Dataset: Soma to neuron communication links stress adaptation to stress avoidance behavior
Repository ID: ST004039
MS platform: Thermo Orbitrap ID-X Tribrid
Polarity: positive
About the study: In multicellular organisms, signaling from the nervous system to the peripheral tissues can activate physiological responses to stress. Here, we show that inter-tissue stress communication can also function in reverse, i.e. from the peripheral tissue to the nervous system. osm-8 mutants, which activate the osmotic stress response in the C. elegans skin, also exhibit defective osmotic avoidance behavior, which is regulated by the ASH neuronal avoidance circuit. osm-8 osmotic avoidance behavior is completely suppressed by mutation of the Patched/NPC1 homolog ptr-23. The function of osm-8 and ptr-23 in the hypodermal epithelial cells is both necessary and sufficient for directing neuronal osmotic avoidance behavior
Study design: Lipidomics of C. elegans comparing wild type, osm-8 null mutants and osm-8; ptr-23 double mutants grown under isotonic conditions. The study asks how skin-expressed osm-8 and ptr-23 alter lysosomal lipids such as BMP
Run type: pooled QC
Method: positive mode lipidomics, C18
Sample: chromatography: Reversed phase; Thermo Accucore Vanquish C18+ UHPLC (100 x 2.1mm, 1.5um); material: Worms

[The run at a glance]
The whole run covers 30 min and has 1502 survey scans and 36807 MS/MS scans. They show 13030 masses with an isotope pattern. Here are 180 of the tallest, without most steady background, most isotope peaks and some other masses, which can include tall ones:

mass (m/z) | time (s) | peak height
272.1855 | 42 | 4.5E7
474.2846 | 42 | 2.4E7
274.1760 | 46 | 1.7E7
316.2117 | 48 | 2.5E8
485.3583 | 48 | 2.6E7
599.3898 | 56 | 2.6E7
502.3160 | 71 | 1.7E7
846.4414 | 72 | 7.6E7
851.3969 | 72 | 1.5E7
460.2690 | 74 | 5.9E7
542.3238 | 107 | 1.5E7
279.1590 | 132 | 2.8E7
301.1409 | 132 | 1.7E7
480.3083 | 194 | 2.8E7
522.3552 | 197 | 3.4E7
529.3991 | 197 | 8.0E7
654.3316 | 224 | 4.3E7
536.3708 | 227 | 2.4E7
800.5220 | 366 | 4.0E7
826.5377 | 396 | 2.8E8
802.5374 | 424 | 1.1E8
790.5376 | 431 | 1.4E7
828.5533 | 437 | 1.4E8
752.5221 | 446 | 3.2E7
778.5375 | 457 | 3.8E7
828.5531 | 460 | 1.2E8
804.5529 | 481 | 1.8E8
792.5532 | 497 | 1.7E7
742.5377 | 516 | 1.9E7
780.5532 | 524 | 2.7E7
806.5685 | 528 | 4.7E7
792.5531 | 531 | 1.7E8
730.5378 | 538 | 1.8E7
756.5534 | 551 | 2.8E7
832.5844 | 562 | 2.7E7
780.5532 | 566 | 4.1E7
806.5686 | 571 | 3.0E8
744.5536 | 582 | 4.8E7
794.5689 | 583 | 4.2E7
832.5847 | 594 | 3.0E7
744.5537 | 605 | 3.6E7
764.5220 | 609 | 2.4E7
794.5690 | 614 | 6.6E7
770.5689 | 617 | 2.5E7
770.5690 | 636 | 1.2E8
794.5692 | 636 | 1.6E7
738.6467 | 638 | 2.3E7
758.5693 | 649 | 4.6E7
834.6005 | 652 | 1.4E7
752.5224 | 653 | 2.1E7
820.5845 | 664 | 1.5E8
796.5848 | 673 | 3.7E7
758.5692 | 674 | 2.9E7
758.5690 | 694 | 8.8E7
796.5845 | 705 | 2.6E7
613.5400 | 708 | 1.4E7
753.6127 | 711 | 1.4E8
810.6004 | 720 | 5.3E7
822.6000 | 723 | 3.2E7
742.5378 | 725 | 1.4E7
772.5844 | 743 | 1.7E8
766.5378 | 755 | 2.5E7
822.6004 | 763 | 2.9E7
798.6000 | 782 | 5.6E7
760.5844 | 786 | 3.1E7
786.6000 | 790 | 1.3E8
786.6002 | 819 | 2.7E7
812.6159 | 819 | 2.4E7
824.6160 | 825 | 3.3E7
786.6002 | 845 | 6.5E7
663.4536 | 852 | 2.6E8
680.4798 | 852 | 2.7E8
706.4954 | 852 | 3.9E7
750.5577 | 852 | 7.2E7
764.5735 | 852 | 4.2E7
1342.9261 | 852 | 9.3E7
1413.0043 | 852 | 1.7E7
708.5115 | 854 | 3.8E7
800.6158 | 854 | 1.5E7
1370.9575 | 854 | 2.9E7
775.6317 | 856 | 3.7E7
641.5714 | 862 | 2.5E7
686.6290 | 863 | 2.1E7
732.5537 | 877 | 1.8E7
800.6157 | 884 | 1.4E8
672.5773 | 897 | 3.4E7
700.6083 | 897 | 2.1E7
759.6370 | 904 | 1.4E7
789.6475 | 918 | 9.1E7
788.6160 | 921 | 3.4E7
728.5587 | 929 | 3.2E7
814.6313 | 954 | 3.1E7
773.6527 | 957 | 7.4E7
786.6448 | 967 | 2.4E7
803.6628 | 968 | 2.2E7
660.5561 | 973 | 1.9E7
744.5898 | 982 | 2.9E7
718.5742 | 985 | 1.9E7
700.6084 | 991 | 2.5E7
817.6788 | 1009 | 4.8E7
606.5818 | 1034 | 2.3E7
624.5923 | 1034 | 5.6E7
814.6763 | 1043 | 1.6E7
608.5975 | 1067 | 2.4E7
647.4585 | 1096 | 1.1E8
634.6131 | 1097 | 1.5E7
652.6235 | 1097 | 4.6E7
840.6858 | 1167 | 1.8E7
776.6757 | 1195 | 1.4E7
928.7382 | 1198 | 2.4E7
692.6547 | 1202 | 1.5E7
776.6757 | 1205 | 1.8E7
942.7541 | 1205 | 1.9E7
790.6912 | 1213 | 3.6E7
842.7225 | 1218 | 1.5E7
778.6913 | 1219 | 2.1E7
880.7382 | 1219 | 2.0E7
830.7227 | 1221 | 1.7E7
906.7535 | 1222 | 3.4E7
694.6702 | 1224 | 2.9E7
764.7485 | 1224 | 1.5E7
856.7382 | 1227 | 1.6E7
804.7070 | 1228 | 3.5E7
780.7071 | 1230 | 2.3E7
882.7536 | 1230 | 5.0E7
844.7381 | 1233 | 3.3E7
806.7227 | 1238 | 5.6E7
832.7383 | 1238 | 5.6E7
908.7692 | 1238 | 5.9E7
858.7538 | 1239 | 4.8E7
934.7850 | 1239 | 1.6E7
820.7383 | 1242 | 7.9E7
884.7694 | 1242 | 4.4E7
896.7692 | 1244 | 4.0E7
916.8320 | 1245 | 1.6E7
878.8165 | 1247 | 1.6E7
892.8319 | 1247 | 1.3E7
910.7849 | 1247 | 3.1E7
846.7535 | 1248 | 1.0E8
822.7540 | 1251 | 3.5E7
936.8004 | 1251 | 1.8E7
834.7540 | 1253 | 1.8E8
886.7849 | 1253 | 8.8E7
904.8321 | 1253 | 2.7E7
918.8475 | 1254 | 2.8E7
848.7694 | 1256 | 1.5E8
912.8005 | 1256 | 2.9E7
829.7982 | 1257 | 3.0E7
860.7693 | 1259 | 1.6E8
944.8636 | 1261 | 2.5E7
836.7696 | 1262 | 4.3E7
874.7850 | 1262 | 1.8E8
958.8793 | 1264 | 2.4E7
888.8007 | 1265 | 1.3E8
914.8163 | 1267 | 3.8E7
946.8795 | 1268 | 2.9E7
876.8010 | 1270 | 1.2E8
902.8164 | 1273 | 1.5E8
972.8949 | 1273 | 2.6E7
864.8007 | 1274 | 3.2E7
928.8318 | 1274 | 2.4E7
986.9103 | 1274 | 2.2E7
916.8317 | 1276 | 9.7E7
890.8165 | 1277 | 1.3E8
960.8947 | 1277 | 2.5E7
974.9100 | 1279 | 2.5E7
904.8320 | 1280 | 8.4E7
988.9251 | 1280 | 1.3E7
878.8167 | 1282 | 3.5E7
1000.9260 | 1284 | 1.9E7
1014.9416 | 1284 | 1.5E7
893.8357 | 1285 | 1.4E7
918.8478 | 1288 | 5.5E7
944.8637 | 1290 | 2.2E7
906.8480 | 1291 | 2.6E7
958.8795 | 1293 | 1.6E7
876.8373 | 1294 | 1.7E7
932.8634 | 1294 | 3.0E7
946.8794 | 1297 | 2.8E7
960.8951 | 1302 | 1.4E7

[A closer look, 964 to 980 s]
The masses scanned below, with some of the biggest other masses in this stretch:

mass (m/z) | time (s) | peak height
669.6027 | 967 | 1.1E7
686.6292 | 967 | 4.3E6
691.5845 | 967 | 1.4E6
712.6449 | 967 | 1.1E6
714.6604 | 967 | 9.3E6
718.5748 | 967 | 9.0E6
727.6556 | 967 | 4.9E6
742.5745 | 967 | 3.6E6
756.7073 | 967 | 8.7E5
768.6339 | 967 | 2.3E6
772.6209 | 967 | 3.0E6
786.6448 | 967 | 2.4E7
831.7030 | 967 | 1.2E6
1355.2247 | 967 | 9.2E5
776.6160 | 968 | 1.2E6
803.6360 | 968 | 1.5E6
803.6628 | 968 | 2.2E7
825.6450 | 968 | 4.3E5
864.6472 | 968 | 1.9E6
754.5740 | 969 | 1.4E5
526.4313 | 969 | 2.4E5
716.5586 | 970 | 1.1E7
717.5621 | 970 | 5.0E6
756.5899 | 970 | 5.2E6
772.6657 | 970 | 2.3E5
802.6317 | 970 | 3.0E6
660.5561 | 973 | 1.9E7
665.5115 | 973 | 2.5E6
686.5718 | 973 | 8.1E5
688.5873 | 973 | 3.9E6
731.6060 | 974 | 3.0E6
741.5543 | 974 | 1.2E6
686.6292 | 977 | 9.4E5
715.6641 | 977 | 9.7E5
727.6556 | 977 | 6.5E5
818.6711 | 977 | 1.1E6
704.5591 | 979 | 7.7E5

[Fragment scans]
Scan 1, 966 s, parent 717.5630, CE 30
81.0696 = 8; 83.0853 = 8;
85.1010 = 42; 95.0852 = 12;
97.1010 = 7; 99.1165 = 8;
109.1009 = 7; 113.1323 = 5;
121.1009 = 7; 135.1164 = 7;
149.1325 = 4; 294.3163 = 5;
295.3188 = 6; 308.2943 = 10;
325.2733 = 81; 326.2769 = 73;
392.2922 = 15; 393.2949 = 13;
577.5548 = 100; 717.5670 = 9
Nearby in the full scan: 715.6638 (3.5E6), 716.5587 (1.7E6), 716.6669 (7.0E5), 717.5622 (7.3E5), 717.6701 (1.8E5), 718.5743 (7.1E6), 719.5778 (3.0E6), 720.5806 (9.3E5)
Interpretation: Best ion formula, uncertain: C40H79NO7P+.

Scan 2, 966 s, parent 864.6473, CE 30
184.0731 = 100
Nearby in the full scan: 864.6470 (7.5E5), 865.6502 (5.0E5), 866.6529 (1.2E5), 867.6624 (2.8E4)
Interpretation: Ion C50H91NO8P+, likely [M+H]+ of C50H90NO8P; structure open. Class: Glycerophospholipids.
Assigned peaks:
184.0731 C5H15NO4P+

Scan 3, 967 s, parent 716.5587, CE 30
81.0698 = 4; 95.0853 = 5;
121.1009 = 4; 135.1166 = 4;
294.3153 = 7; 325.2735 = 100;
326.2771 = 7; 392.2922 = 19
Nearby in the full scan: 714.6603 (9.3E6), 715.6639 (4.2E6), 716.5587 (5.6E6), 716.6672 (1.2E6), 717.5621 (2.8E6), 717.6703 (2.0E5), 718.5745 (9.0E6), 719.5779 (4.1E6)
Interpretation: The ion is C40H79NO7P+.
Assigned peaks:
392.2922 C20H43NO4P+
325.2735 C20H37O3+
294.3153 C20H40N+
135.1166 C10H15+
121.1009 C9H13+
95.0853 C7H11+
81.0698 C6H9+

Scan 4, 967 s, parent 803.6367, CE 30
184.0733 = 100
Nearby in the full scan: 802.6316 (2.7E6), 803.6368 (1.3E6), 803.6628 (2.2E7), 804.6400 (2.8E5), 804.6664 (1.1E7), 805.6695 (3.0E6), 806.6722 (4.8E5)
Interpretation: Probably PC 37:1, C45H88NO8P, as [M+H]+. The selected precursor is its M+1 isotope peak. The spectrum may be mixed.

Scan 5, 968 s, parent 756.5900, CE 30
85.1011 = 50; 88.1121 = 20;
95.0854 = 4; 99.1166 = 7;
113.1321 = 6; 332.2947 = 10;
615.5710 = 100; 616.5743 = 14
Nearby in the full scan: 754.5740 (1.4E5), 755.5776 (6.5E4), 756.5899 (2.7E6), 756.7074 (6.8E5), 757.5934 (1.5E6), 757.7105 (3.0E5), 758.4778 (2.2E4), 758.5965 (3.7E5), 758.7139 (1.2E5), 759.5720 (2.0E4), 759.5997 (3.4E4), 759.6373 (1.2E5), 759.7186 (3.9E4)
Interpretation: Ion C43H83NO7P+, likely [M+H]+ of C43H82NO7P; structure open. Class: Glycerophospholipids.
Assigned peaks:
615.5710 C41H75O3+ loss of C2H8NO4P
332.2947 C22H38NO+
113.1321 C8H17+
99.1166 C7H15+
95.0854 C7H11+
88.1121 C5H14N+
85.1011 C6H13+

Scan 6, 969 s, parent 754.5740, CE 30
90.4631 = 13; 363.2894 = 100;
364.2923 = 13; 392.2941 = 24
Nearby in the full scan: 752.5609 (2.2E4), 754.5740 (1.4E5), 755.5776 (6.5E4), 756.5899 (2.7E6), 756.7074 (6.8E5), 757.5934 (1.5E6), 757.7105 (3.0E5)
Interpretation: The ion is C43H81NO7P+.
Assigned peaks:
392.2941 C27H38NO+
363.2894 C23H39O3+

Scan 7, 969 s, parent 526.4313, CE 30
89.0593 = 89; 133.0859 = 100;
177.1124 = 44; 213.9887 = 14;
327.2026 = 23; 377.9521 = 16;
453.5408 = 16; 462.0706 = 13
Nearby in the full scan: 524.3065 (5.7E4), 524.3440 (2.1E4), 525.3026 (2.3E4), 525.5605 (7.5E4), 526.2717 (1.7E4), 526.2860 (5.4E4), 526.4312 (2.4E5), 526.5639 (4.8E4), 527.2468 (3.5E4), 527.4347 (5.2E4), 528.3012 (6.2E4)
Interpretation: Ion C27H60NO8+, likely [M+NH4]+ of C27H56O8; structure open.
Ranked candidates for C27H56O8 [M+NH4]+:
CCCCCCCCCCCCCOCCOCCOCCOCCOCCOCCOCCO, p=19%
CCCCCCCCCCCC(C)OCCOCCOCCOCCOCCOCCOCCO (in silico), p=10%
other, p=71%

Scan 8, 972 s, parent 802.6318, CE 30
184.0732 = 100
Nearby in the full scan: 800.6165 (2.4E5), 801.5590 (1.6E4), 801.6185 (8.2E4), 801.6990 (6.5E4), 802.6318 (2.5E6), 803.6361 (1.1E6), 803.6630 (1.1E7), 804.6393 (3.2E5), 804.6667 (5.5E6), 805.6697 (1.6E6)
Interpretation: Lipid PC 37:1 (C45H88NO8P, [M+H]+); chains and positions are not fixed.
Assigned peaks:
184.0732 C5H15NO4P+

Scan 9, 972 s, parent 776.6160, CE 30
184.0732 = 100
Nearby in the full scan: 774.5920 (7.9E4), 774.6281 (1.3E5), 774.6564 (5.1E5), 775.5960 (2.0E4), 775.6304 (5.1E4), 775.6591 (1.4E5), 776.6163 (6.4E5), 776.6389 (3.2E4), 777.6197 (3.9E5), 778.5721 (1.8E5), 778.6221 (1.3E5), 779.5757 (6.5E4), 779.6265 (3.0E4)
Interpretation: Lipid PC 35:0 (C43H86NO8P, [M+H]+); chains and positions are not fixed.
Assigned peaks:
184.0732 C5H15NO4P+

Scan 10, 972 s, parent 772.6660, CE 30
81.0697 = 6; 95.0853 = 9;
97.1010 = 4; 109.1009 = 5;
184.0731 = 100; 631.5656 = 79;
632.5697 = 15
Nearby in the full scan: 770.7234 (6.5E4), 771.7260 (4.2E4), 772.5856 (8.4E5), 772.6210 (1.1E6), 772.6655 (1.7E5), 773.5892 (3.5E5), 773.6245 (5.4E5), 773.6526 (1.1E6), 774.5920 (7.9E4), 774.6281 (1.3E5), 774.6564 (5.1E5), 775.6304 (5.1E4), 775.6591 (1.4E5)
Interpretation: Small ions: 95.0853 C7H11+, 81.0697 C6H9+. The spectrum may be mixed.

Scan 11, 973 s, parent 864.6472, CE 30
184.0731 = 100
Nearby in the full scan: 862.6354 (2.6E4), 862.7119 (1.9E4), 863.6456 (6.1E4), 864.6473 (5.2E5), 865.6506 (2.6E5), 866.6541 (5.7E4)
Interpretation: Ion C50H91NO8P+, likely [M+H]+ of C50H90NO8P; structure open. Class: Glycerophospholipids.
Assigned peaks:
184.0731 C5H15NO4P+

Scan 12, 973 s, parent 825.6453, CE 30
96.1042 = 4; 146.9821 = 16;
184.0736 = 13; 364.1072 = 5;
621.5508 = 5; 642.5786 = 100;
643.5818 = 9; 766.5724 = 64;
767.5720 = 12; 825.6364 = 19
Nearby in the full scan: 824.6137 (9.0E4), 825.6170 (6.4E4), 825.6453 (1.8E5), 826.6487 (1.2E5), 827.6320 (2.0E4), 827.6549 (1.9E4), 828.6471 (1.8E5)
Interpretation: Lipid SM 40:1;O3 (C45H91N2O7P, [M+Na]+); chains and positions are not fixed.
Assigned peaks:
825.6364 precursor
766.5724 C42H82NNaO7P+ loss of C3H9N
642.5786 C40H77NNaO3+ loss of C5H14NO4P
146.9821 C2H5NaO4P+

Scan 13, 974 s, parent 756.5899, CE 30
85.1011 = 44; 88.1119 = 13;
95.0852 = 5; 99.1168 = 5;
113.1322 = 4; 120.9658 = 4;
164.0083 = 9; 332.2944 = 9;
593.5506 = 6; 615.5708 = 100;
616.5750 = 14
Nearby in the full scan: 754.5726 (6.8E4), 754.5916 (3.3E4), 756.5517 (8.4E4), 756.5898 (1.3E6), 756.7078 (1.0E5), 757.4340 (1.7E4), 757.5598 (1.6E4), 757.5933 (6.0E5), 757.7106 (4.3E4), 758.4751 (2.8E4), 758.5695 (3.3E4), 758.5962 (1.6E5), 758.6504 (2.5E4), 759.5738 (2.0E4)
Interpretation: Ion C43H83NO7P+, likely [M+H]+ of C43H82NO7P; structure open.
Assigned peaks:
615.5708 C41H75O3+ loss of C2H8NO4P
593.5506 C38H73O4+ loss of C5H10NO3P
332.2944 C22H38NO+
113.1322 C8H17+
99.1168 C7H15+
95.0852 C7H11+
88.1119 C5H14N+
85.1011 C6H13+

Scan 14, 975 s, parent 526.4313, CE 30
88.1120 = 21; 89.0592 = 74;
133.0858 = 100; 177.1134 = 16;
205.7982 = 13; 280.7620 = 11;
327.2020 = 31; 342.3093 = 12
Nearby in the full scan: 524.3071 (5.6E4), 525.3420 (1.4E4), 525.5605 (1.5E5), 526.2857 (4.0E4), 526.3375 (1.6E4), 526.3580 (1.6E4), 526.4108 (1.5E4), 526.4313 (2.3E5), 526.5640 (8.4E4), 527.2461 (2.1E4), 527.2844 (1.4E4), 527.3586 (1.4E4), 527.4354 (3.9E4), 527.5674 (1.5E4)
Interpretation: The ion is C27H60NO8+.

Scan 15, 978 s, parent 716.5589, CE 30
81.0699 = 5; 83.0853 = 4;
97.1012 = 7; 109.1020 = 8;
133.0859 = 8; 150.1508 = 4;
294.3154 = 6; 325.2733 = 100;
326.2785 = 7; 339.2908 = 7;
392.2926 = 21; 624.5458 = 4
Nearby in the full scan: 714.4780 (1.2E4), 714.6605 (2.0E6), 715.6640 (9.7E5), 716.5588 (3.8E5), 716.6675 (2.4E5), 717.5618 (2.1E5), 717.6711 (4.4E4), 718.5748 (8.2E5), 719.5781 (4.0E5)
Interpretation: The ion is C40H79NO7P+.
Assigned peaks:
624.5458 C38H75NO3P+ loss of C2H4O4
392.2926 C20H43NO4P+
325.2733 C20H37O3+
294.3154 C20H40N+
97.1012 C7H13+
83.0853 C6H11+
81.0699 C6H9+

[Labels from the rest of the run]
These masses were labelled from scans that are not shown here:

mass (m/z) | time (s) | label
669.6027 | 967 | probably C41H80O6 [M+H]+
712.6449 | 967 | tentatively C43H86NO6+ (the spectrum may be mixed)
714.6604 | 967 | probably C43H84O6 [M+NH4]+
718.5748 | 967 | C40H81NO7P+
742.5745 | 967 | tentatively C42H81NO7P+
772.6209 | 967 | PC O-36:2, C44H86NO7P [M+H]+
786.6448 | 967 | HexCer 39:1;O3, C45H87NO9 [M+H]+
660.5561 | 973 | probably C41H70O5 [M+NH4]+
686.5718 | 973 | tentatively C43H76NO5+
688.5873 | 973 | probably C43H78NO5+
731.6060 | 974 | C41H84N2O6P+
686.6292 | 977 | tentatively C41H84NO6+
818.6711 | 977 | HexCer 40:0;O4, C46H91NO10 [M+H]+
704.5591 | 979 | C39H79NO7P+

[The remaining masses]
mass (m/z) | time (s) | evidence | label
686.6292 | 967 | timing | probably [M+NH4]+ of the molecule that gives 669.6027 (C41H80O6)
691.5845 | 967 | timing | probably [M+Na]+ of the molecule that gives 669.6027 (C41H80O6)
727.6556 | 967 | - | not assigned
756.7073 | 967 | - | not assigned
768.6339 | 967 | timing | probably [M+H-H2O]+ of the molecule that gives 786.6448 (HexCer 39:1;O3)
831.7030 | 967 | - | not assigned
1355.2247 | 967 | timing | probably [2M+NH4]+ of the molecule that gives 669.6027 (C41H80O6)
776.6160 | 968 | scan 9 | PC 35:0, C43H86NO8P [M+H]+
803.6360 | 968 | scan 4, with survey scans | probably an isotope peak of 802.6317
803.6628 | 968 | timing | probably [M+H]+ of the molecule that gives 825.6450 (SM 40:1;O3)
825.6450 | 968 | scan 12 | SM 40:1;O3, C45H91N2O7P [M+Na]+
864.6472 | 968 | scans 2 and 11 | probably C50H90NO8P [M+H]+
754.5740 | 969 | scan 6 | C43H81NO7P+
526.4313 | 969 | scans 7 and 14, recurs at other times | probably C27H56O8 [M+NH4]+ (perhaps background, or a peak's tail)
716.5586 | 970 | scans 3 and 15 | C40H79NO7P+
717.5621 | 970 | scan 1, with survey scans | probably an isotope peak of 716.5586
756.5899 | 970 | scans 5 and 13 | probably C43H82NO7P [M+H]+
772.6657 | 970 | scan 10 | not assigned
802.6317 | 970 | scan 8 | PC 37:1, C45H88NO8P [M+H]+
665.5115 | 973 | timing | probably [M+Na]+ of the molecule that gives 660.5561 (C41H70O5)
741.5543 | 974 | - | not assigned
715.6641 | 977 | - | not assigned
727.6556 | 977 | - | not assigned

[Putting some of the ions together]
- At 967 s, 2 masses probably come from one molecule, HexCer 39:1;O3 (C45H87NO9): 786.6448 [M+H]+ and 768.6339 [M+H-H2O]+.
- At 967 s, 4 masses probably come from one molecule, C41H80O6: 669.6027 [M+H]+, 691.5845 [M+Na]+, 686.6292 [M+NH4]+ and 1355.2247 [2M+NH4]+.
- At 968 s, 2 masses probably come from one molecule, SM 40:1;O3 (C45H91N2O7P): 825.6450 [M+Na]+ and 803.6628 [M+H]+.
- At 973 s, 2 masses probably come from one molecule, C41H70O5: 660.5561 [M+NH4]+ and 665.5115 [M+Na]+.